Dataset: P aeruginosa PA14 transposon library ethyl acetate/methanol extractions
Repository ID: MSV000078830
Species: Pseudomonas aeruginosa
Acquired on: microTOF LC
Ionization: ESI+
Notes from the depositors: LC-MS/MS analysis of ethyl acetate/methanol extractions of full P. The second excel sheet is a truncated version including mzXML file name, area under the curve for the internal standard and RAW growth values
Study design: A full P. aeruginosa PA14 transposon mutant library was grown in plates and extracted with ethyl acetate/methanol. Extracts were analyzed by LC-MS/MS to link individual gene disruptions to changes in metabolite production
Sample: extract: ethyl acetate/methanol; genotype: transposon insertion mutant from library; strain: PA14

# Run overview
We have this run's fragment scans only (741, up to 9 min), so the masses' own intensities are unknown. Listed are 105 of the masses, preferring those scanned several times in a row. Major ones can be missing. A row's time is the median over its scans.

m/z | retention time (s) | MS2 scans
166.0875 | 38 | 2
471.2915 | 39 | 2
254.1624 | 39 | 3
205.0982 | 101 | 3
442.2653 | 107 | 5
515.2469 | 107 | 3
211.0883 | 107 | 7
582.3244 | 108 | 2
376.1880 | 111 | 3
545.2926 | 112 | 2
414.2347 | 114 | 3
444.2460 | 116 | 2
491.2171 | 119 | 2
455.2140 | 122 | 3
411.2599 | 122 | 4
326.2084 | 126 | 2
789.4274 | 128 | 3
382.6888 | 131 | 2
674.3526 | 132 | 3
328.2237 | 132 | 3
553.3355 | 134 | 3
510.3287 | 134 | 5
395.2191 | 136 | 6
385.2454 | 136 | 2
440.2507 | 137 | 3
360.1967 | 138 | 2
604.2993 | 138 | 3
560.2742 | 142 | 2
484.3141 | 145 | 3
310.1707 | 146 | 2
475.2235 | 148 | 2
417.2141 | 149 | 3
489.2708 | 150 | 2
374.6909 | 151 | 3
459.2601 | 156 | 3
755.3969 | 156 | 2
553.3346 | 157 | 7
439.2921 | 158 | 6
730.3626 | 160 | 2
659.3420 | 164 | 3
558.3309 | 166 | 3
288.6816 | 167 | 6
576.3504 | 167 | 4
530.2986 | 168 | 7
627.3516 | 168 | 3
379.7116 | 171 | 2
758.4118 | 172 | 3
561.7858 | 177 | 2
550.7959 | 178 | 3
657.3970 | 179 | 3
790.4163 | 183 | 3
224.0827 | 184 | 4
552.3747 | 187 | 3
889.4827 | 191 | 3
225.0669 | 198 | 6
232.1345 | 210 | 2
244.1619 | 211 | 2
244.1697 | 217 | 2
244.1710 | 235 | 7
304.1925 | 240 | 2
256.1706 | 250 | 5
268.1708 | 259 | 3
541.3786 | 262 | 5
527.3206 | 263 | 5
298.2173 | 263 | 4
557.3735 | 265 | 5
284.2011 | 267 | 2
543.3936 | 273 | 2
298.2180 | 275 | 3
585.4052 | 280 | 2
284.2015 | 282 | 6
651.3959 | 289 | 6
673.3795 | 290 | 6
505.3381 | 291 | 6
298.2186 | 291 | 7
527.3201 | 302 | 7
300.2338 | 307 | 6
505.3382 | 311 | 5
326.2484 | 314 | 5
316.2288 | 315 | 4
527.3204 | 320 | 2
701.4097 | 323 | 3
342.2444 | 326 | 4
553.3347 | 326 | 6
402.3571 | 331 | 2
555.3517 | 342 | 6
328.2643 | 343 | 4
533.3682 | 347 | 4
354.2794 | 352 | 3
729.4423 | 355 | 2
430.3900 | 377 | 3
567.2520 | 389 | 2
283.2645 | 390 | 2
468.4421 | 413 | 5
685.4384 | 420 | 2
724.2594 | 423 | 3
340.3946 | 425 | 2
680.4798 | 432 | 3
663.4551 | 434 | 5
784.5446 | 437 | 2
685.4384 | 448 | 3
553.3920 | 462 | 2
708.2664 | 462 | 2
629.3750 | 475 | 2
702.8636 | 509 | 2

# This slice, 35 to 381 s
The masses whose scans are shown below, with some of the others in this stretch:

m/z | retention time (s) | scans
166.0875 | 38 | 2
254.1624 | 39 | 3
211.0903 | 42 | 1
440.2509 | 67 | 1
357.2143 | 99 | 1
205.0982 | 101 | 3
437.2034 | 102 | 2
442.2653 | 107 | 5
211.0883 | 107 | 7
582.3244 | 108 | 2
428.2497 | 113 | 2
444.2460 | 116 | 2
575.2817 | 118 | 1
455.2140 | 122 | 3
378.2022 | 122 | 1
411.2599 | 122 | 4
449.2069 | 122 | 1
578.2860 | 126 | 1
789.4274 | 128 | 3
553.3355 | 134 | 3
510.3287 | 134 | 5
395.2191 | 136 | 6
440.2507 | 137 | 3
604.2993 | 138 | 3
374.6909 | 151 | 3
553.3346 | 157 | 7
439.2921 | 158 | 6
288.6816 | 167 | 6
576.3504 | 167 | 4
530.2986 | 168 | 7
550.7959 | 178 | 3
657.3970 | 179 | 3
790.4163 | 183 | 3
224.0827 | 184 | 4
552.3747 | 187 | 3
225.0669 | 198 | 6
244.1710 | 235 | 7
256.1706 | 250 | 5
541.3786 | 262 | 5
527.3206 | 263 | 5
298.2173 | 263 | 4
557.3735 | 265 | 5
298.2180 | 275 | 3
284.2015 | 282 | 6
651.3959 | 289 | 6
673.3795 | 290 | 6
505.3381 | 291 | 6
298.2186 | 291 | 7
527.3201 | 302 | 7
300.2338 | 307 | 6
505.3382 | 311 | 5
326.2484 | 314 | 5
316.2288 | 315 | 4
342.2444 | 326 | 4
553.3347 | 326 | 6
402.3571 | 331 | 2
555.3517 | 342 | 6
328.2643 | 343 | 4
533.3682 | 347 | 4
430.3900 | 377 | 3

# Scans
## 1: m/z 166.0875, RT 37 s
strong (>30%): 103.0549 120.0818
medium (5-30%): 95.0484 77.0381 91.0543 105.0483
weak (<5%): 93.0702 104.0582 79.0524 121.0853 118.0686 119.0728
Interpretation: Tentatively Phenylalanine, NC(Cc1ccccc1)C(=O)O (C9H11NO2, [M+H]+). Confidence 0.67.
Ranked candidates for C9H11NO2 [M+H]+:
Phenylalanine, NC(Cc1ccccc1)C(=O)O: 67%
other: 33%
Peaks:
120.0818: C8H10N+ (CH2O2 lost)
103.0549: C8H7+ (CH5NO2 lost)
95.0484: C6H7O+ (C3H5NO lost)
93.0702: C7H9+ (C2H3NO2 lost)
91.0543: C7H7+ (C2H5NO2 lost)
79.0524: C6H7+ (C3H5NO2 lost)
77.0381: C6H5+ (C3H7NO2 lost)

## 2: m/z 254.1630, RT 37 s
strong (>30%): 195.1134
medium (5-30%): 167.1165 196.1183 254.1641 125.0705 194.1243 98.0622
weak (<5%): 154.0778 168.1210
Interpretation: C11H20N5O2+; most likely C11H19N5O2 as [M+H]+. No structure assigned. A better scan would help confirm this. Confidence 0.79.
Ranked candidates for C11H19N5O2 [M+H]+:
Verpacamide A, NC(N)=NCCCC1NC(=O)C2CCCN2C1=O: 34%
other: 66%
Peaks:
254.1641: C11H20N5O2+ precursor
195.1134: C10H15N2O2+ (CH5N3 lost)
125.0705: C6H9N2O+

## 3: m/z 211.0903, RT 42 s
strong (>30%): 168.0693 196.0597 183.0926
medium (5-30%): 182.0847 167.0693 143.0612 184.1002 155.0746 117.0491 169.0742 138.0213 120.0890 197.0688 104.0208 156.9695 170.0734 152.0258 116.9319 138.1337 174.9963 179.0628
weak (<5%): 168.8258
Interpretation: Likely Pyocyanin, C[n+]1c2ccccc2nc2c([O-])cccc21 (C13H10N2O, [M+H]+). Confidence 0.86.
Ranked candidates for C13H10N2O [M+H]+:
Pyocyanin, C[n+]1c2ccccc2nc2c([O-])cccc21: 86%
other: 14%
Peaks:
197.0688: C12H9N2O+ (CH2 lost)
183.0926: C12H11N2+ (CO lost)
143.0612: C9H7N2+ (C4H4O lost)

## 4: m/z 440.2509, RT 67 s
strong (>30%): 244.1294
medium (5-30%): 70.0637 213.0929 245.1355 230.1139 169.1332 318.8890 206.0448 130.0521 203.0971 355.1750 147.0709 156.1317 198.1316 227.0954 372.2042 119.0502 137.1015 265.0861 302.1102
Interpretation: C20H34N5O6+; most likely C20H33N5O6 as [M+H]+. No structure assigned. A better scan would help confirm this. Confidence 0.87.
Ranked candidates for C20H33N5O6 [M+H]+:
CC(C)C(NC(=O)C1CCCN1)C(=O)N1CCCC1C(=O)NC(CCC(N)=O)C(=O)O (in silico): 19%
other: 81%
Peaks:
372.2042: C19H26N5O3+
355.1750: C19H23N4O3+
302.1102: C10H16N5O6+
244.1294: C10H18N3O4+
230.1139: C9H16N3O4+
213.0929: C14H13O2+
169.1332: C9H17N2O+
119.0502: C8H7O+
70.0637: C4H8N+

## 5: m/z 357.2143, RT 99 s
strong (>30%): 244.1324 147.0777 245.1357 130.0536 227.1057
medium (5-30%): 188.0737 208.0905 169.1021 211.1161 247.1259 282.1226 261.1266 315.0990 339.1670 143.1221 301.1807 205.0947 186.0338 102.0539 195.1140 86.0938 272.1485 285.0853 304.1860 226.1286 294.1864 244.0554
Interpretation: C16H29N4O5+; most likely C16H28N4O5 as [M+H]+. No structure assigned. A better scan would help confirm this. Confidence 0.86.
Ranked candidates for C16H28N4O5 [M+H]+:
Ile-Pro-Gln, CCC(C)C(N)C(=O)N1CCCC1C(=O)NC(CCC(N)=O)C(=O)O: 10%
Leu-Pro-Gln, CC(C)CC(N)C(=O)N1CCCC1C(=O)NC(CCC(N)=O)C(=O)O: 7%
other: 83%
Peaks:
304.1860: C13H26N3O5+ (C3H3N lost)
272.1485: C13H22NO5+ (C3H7N3 lost)
247.1259: C10H19N2O5+
244.1324: C15H18NO2+
208.0905: C6H14N3O5+
195.1140: C10H15N2O2+
169.1021: C13H13+
147.0777: C5H11N2O3+
102.0539: C4H8NO2+

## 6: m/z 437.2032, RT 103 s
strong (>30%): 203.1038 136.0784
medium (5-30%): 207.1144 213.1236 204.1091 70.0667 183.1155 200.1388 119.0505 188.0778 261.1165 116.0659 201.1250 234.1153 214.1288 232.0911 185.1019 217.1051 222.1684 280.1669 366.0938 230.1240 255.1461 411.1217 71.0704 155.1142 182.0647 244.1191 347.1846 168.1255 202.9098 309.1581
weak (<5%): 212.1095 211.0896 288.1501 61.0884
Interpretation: C20H29N4O7+; most likely C20H28N4O7 as [M+H]+. No structure assigned. Confidence 0.84. Class: Polypeptides. A better scan would help confirm this.
Ranked candidates for C20H28N4O7 [M+H]+:
CC(NC(=O)C(N)Cc1ccc(O)cc1)C(=O)N1CCCC1C(=O)NC(CO)C(=O)O (in silico): 8%
CC(N)C(=O)NC(Cc1ccc(O)cc1)C(=O)N1CCCC1C(=O)NC(CO)C(=O)O (in silico): 5%
other: 87%
Peaks:
288.1501: C19H18N3+
261.1165: C9H17N4O5+
244.1191: C11H18NO5+
232.0911: C8H14N3O5+
213.1236: C10H17N2O3+
203.1038: C8H15N2O4+
200.1388: C9H18N3O2+
185.1019: C7H13N4O2+
183.1155: C14H15+
182.0647: C5H12NO6+
119.0505: C8H7O+
70.0667: C4H8N+

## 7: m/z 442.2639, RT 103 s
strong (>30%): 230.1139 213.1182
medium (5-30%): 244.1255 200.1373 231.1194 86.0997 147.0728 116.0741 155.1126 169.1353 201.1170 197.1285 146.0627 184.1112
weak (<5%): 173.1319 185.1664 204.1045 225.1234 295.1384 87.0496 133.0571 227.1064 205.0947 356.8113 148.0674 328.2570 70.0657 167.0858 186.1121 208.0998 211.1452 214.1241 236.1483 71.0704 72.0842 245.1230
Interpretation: C20H36N5O6+; most likely C20H35N5O6 as [M+H]+. No structure assigned. A better scan would help confirm this. Confidence 0.73.
Peaks:
295.1384: C13H19N4O4+
244.1255: C5H18N5O6+
230.1139: C9H16N3O4+
225.1234: C11H17N2O3+
213.1182: C5H17N4O5+
200.1373: C9H18N3O2+
197.1285: C10H17N2O2+
185.1664: C10H21N2O+
184.1112: C13H14N+
173.1319: C13H17+
169.1353: C9H17N2O+

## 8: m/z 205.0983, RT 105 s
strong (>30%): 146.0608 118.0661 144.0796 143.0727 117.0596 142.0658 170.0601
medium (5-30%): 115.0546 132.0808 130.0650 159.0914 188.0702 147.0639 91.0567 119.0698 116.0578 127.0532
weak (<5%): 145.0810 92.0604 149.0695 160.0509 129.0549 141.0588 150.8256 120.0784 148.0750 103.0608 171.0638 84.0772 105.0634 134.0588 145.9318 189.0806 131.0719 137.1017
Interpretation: Likely Tryptophan, NC(Cc1c[nH]c2ccccc12)C(=O)O (C11H12N2O2, [M+H]+). Confidence 0.71.
Ranked candidates for C11H12N2O2 [M+H]+:
Tryptophan, NC(Cc1c[nH]c2ccccc12)C(=O)O: 71%
other: 29%
Peaks:
188.0702: C11H10NO2+ (NH3 lost)
170.0601: C11H8NO+ (H2O + NH3 lost)
159.0914: C10H11N2+ tryptophan immonium
146.0608: C9H8NO+ (C2H5NO lost)
144.0796: C10H10N+ (CH3NO2 lost)
142.0658: C10H8N+ (CH5NO2 lost)
132.0808: C9H10N+ (piece *Cc1c[nH]c2ccccc12)
130.0650: C9H8N+ indolylmethyl (quinolinium)
127.0532: C10H7+ (CH6N2O2 lost)
118.0661: C8H8N+ (piece *c1c[nH]c2ccccc12)
115.0546: C9H7+ (C2H6N2O2 lost)

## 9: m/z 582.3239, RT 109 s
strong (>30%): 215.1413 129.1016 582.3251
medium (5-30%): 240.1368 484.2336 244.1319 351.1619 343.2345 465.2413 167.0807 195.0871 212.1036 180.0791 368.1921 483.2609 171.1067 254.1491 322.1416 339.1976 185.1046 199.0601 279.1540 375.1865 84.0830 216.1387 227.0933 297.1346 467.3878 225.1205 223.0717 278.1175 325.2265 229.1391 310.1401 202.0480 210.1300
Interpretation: C26H44N7O8+; most likely C26H43N7O8 as [M+H]+. No structure assigned. A better scan would help confirm this. Confidence 0.85.
Peaks:
582.3251: C26H44N7O8+ precursor
484.2336: C23H30N7O5+
483.2609: C21H35N6O7+ (C5H9NO lost)
465.2413: C21H33N6O6+
375.1865: C15H27N4O7+
351.1619: C11H23N6O7+
322.1416: C15H20N3O5+
254.1491: C12H20N3O3+
229.1391: C8H17N6O2+
225.1205: C6H17N4O5+
216.1387: C14H18NO+
212.1036: C9H14N3O3+
180.0791: C13H10N+
167.0807: C8H11N2O2+
129.1016: C6H13N2O+

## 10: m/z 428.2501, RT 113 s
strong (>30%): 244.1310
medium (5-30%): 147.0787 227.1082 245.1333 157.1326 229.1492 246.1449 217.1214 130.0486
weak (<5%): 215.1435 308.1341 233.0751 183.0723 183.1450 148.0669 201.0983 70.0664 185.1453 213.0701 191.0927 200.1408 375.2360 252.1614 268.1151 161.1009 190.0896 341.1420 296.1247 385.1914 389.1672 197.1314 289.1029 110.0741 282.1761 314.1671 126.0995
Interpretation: C19H34N5O6+; most likely C19H33N5O6 as [M+H]+. No structure assigned. A better scan would help confirm this. Confidence 0.83.
Ranked candidates for C19H33N5O6 [M+H]+:
CCC(C)C(NC(=O)C(C)N)C(=O)N1CCCC1C(=O)NC(CCC(N)=O)C(=O)O (in silico): 11%
CC(C)CC(NC(=O)C(C)N)C(=O)N1CCCC1C(=O)NC(CCC(N)=O)C(=O)O (in silico): 7%
other: 82%
Peaks:
246.1449: C10H20N3O4+
244.1310: C10H18N3O4+
227.1082: C15H15O2+
217.1214: C14H17O2+
215.1435: C15H19O+
157.1326: C8H17N2O+

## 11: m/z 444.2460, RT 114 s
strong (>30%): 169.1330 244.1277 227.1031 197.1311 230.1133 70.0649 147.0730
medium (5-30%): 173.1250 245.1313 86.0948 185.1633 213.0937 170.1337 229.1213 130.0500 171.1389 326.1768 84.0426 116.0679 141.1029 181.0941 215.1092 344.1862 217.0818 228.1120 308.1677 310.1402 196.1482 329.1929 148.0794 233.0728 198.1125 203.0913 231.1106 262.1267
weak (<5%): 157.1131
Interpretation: C19H34N5O7+; most likely C19H33N5O7 as [M+H]+. No structure assigned. Confidence 0.88.
Peaks:
310.1402: C14H20N3O5+
308.1677: C13H26NO7+
262.1267: C11H20NO6+
233.0728: C15H9N2O+
230.1133: C9H16N3O4+
229.1213: C15H17O2+
228.1120: C13H14N3O+
227.1031: C10H15N2O4+
217.0818: C8H13N2O5+
215.1092: C14H15O2+
198.1125: C10H16NO3+
197.1311: C15H17+
181.0941: C4H13N4O4+
169.1330: C9H17N2O+
141.1029: C7H13N2O+
130.0500: C5H8NO3+
86.0948: C5H12N+
70.0649: C4H8N+

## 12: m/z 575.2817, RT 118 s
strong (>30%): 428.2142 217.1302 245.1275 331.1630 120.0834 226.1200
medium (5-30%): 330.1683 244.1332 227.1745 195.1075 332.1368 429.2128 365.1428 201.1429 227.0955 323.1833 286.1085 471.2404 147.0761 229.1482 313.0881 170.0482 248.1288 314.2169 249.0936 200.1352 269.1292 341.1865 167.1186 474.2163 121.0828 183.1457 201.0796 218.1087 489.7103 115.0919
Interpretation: [M+H]+ of C27H38N6O8; probably NC(=O)CCC(NC(=O)C1CCCN1C(=O)C1CCCN1C(=O)C(N)Cc1ccccc1)C(=O)NC(CO)C(=O)O or a near isomer. A better scan would help confirm this. Confidence 0.70.
Peaks:
314.2169: C14H28N5O3+
248.1288: C14H18NO3+
245.1275: C14H17N2O2+
244.1332: C15H18NO2+
227.1745: C12H23N2O2+
217.1302: C8H17N4O3+
195.1075: C5H15N4O4+
167.1186: C9H15N2O+
147.0761: C5H11N2O3+

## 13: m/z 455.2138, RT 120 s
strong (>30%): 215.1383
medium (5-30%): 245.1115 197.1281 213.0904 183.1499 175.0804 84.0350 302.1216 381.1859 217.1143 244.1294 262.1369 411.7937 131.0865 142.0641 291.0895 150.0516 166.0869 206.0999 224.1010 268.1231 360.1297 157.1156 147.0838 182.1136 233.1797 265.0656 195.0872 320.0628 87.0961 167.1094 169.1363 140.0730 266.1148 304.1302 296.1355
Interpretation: C20H31N4O8+; most likely C20H30N4O8 as [M+H]+. No structure assigned. A better scan would help confirm this. Confidence 0.85.
Ranked candidates for C20H30N4O8 [M+H]+:
CC(C)C(NC(=O)C1CCCN1C(=O)C(CCC(=O)O)NC(=O)C1CCC(=O)N1)C(=O)O (in silico): 13%
other: 87%
Peaks:
304.1302: C15H18N3O4+
302.1216: C13H20NO7+
296.1355: C11H22NO8+
265.0656: C8H13N2O8+
244.1294: C10H18N3O4+
224.1010: C10H14N3O3+
215.1383: C10H19N2O3+
213.0904: C14H13O2+
197.1281: C10H17N2O2+
183.1499: C10H19N2O+
182.1136: C5H16N3O4+
166.0869: C9H12NO2+
150.0516: C3H8N3O4+
142.0641: C10H8N+
131.0865: C10H11+

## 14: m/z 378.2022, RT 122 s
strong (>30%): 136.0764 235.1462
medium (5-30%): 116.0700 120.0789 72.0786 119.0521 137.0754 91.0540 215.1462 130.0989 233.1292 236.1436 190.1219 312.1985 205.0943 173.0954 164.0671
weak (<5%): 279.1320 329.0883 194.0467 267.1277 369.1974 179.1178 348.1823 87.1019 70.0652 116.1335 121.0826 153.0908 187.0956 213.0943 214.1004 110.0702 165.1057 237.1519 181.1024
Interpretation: Ion formula probably C19H28N3O5+. Confidence 0.50.
Ranked candidates for C19H27N3O5 [M+H]+:
Tyr-Val-Pro, CC(C)C(NC(=O)C(N)Cc1ccc(O)cc1)C(=O)N1CCCC1C(=O)O: 22%
Val-Tyr-Pro, CC(C)C(N)C(=O)NC(Cc1ccc(O)cc1)C(=O)N1CCCC1C(=O)O: 13%
other: 65%
Peaks:
279.1320: C14H19N2O4+ (C5H9NO lost)
236.1436: C17H18N+
233.1292: C13H17N2O2+
190.1219: C12H16NO+
187.0956: C9H15O4+
181.1024: C14H13+
179.1178: C10H15N2O+
173.0954: C12H13O+
164.0671: C4H10N3O4+
153.0908: C9H13O2+
136.0764: C8H10NO+
120.0789: C8H10N+
116.0700: C5H10NO2+
110.0702: C5H8N3+
91.0540: C7H7+
70.0652: C4H8N+

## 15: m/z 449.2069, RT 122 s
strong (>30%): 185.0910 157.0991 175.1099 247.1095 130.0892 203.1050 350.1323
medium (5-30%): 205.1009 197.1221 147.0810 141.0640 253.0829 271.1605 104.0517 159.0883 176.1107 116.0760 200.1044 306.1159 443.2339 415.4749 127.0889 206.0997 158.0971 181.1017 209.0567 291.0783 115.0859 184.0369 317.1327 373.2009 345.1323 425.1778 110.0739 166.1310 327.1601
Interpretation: Ion formula probably C18H33N4O7S+. A better scan would help confirm this. Confidence 0.70.
Ranked candidates for C18H32N4O7S [M+H]+:
CSCCC(NC(=O)C(NC(=O)C(N)C(C)O)C(C)O)C(=O)N1CCCC1C(=O)O: 24%
other: 76%
Peaks:
306.1159: C16H20NO3S+
291.0783: C9H15N4O5S+
247.1095: C10H19N2O3S+
206.0997: C12H16NS+
197.1221: C5H17N4O4+
185.0910: C8H13N2O3+
159.0883: C5H11N4O2+
158.0971: C11H12N+
147.0810: C10H11O+
141.0640: C6H9N2O2+
115.0859: C5H11N2O+
104.0517: C4H10NS+

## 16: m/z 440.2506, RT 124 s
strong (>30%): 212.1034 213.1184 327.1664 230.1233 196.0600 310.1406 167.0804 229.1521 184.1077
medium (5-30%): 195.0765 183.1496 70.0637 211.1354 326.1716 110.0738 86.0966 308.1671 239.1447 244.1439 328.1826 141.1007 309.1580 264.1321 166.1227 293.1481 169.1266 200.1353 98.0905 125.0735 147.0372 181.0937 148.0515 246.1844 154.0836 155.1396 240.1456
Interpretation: C20H34N5O6+; most likely C20H33N5O6 as [M+H]+. No structure assigned. A better scan would help confirm this. Confidence 0.90.
Ranked candidates for C20H33N5O6 [M+H]+:
CCC(C)C(N)C(=O)N1CCCC1C(=O)NC(CC(N)=O)C(=O)N1CCCC1C(=O)O (in silico): 5%
CC(C)CC(N)C(=O)N1CCCC1C(=O)NC(CC(N)=O)C(=O)N1CCCC1C(=O)O (in silico): 5%
other: 90%
Peaks:
326.1716: C15H24N3O5+
246.1844: C16H24NO+
244.1439: C14H18N3O+
239.1447: C17H19O+
230.1233: C8H16N5O3+
229.1521: C11H21N2O3+
213.1184: C5H17N4O5+
212.1034: C9H14N3O3+
195.0765: C9H11N2O3+
184.1077: C8H14N3O2+
183.1496: C10H19N2O+
181.0937: C4H13N4O4+
167.0804: C8H11N2O2+
166.1227: C10H16NO+
154.0836: C3H12N3O4+
148.0515: C7H6N3O+
86.0966: C5H12N+
70.0637: C4H8N+

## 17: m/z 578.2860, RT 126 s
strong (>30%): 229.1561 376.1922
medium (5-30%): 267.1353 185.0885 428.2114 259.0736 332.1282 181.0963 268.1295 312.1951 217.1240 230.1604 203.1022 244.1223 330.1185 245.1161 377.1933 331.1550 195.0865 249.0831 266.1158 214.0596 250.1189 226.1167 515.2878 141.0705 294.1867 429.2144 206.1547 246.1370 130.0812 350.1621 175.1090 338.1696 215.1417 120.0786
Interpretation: C24H44N5O9S+; most likely C24H43N5O9S as [M+H]+. No structure assigned. Confidence 0.80.
Peaks:
332.1282: C13H22N3O5S+
245.1161: C15H17O3+
215.1417: C15H19O+
206.1547: C13H20NO+
203.1022: C8H15N2O4+
181.0963: C9H13N2O2+
175.1090: C7H15N2O3+
141.0705: C11H9+

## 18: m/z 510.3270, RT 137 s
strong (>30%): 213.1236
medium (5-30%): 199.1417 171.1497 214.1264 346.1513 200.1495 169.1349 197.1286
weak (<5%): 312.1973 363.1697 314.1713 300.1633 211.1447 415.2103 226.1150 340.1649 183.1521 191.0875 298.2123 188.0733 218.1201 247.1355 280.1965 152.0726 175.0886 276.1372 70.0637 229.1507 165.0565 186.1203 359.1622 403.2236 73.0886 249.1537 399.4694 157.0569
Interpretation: [M+H]+ of C25H43N5O6; probably CC(C)C(N)C(=O)NC(C(=O)NC(C(=O)N1CCCC1C(=O)N1CCCC1C(=O)O)C(C)C)C(C)C or a near isomer. Confidence 0.73. Class: Polypeptides.
Peaks:
213.1236: C10H17N2O3+
200.1495: C8H18N5O+
197.1286: C10H17N2O2+
171.1497: C9H19N2O+
169.1349: C9H17N2O+

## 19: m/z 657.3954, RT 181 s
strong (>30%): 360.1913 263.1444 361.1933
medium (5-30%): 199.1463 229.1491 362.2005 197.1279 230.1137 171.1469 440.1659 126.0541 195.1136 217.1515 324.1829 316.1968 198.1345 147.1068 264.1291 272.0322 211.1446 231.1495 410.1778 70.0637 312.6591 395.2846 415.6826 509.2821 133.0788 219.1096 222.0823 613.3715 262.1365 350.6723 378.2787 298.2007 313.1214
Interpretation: [M+H]+ of C34H52N6O7; a weak lead is CC(C)C(N)C(=O)NC(C(=O)NC(C(=O)N1CCCC1C(=O)N1CCCC1C(=O)NC(Cc1ccccc1)C(=O)O)C(C)C)C(C)C or something close to it. A better scan would help confirm this. Confidence 0.65.
Peaks:
613.3715: C32H49N6O6+ (C2H4O lost)
440.1659: C24H26NO7+
316.1968: C13H26N5O4+
264.1291: C8H18N5O5+
262.1365: C17H16N3+
231.1495: C14H19N2O+
230.1137: C9H16N3O4+
222.0823: C5H12N5O5+
219.1096: C7H15N4O4+
211.1446: C11H19N2O2+
198.1345: C8H16N5O+
197.1279: C10H17N2O2+
195.1136: C10H15N2O2+
126.0541: C6H8NO2+
70.0637: C4H8N+

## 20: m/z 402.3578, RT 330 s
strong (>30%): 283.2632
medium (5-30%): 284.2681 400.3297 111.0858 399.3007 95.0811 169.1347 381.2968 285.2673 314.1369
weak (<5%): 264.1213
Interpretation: [M]+ of C23H48NO4; a weak lead is 2-hexadecanoyloxyethyl-bis(2-hydroxyethyl)-methylazanium, CCCCCCCCCCCCCCCC(=O)OCC[N+](C)(CCO)CCO or something close to it. Confidence 0.67.
Peaks:
283.2632: C18H35O2+

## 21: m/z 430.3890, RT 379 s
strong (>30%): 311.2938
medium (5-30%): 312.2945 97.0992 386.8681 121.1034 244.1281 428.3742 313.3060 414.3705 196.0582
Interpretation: [M]+ of C25H52NO4; a weak lead is bis(2-hydroxyethyl)-methyl-(2-octadecanoyloxyethyl)azanium, CCCCCCCCCCCCCCCCCC(=O)OCC[N+](C)(CCO)CCO or something close to it. Confidence 0.51.
Ranked candidates:
bis(2-hydroxyethyl)-methyl-(2-octadecanoyloxyethyl)azanium, CCCCCCCCCCCCCCCCCC(=O)OCC[N+](C)(CCO)CCO as [M]+: 43%
2-(2-prop-2-enoxyethoxy)ethyl octadecanoate, C=CCOCCOCCOC(=O)CCCCCCCCCCCCCCCCC as [M+NH4]+: 4%
2-[2-[2-(methylamino)ethoxy]ethoxy]ethyl octadecanoate, CCCCCCCCCCCCCCCCCC(=O)OCCOCCOCCNC as [M+H]+: 3%
other: 50%
Peaks:
311.2938: C20H39O2+

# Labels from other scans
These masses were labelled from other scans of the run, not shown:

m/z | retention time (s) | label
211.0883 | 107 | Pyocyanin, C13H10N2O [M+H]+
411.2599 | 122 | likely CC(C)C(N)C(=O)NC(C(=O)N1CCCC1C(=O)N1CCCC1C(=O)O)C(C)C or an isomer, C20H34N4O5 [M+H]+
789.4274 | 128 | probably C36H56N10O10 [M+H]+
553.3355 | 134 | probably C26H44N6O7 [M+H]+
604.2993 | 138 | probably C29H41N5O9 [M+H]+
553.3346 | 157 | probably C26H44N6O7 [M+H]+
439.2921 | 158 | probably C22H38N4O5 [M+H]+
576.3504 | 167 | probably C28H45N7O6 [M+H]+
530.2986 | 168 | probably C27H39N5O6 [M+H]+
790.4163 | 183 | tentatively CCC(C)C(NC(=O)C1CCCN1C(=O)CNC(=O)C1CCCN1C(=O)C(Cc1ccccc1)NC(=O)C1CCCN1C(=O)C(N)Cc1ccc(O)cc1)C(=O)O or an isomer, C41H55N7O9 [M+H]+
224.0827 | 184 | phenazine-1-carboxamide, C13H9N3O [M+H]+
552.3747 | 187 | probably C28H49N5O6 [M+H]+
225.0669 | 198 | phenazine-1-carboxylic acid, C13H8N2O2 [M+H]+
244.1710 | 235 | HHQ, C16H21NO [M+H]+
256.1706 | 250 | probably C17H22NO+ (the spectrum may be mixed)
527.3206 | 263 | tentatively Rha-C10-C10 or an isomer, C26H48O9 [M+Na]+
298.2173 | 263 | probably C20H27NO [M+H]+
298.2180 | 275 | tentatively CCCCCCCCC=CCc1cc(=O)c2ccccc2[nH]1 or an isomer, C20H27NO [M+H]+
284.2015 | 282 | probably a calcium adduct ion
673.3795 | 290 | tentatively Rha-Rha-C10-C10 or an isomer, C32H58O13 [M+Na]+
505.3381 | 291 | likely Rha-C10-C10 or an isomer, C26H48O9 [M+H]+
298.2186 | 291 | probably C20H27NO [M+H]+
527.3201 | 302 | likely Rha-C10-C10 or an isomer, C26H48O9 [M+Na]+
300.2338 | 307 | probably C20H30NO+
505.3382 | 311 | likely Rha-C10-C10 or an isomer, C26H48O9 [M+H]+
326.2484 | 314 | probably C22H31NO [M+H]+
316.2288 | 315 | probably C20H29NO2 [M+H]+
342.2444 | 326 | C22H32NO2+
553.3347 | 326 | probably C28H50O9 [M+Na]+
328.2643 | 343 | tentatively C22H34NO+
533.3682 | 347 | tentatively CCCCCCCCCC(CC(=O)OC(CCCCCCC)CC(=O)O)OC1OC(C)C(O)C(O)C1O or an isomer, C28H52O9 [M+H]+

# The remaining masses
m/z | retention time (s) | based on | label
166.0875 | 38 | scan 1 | tentatively Phenylalanine, C9H11NO2 [M+H]+
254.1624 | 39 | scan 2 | probably C11H19N5O2 [M+H]+
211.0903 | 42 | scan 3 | likely Pyocyanin, C13H10N2O [M+H]+
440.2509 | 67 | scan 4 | probably C20H33N5O6 [M+H]+
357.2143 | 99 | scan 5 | probably C16H28N4O5 [M+H]+
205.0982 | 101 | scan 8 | likely Tryptophan, C11H12N2O2 [M+H]+
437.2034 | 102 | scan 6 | probably C20H28N4O7 [M+H]+
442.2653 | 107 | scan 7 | probably C20H35N5O6 [M+H]+
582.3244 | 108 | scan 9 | probably C26H43N7O8 [M+H]+
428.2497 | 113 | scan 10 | probably C19H33N5O6 [M+H]+
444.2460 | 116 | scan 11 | probably C19H33N5O7 [M+H]+
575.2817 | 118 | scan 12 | likely NC(=O)CCC(NC(=O)C1CCCN1C(=O)C1CCCN1C(=O)C(N)Cc1ccccc1)C(=O)NC(CO)C(=O)O or an isomer, C27H38N6O8 [M+H]+
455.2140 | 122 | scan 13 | probably C20H30N4O8 [M+H]+
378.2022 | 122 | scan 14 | tentatively C19H28N3O5+
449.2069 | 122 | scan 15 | tentatively C18H33N4O7S+
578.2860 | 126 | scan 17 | probably C24H43N5O9S [M+H]+
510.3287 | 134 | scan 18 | likely CC(C)C(N)C(=O)NC(C(=O)NC(C(=O)N1CCCC1C(=O)N1CCCC1C(=O)O)C(C)C)C(C)C or an isomer, C25H43N5O6 [M+H]+
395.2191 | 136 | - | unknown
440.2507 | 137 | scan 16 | probably C20H33N5O6 [M+H]+
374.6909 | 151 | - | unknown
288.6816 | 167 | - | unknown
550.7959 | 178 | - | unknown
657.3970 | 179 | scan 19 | tentatively CC(C)C(N)C(=O)NC(C(=O)NC(C(=O)N1CCCC1C(=O)N1CCCC1C(=O)NC(Cc1ccccc1)C(=O)O)C(C)C)C(C)C or an isomer, C34H52N6O7 [M+H]+
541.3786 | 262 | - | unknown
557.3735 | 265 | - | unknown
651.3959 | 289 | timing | probably [M+H]+ of the molecule that gives 673.3795 (tentatively Rha-Rha-C10-C10 or an isomer)
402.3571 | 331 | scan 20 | tentatively 2-hexadecanoyloxyethyl-bis(2-hydroxyethyl)-methylazanium or an isomer, C23H48NO4 [M]+, usually a lab contaminant
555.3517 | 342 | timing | probably [M+Na]+ of the molecule that gives 533.3682 (C28H52O9)
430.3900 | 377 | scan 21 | tentatively bis(2-hydroxyethyl)-methyl-(2-octadecanoyloxyethyl)azanium or an isomer, C25H52NO4 [M]+, usually a lab contaminant

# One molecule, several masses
- At 290 s, 2 masses probably come from one molecule, tentatively Rha-Rha-C10-C10 or an isomer (C32H58O13): 673.3795 [M+Na]+ and 651.3959 [M+H]+.
- At 347 s, 2 masses probably come from one molecule, tentatively CCCCCCCCCC(CC(=O)OC(CCCCCCC)CC(=O)O)OC1OC(C)C(O)C(O)C1O or an isomer (C28H52O9): 533.3682 [M+H]+ and 555.3517 [M+Na]+.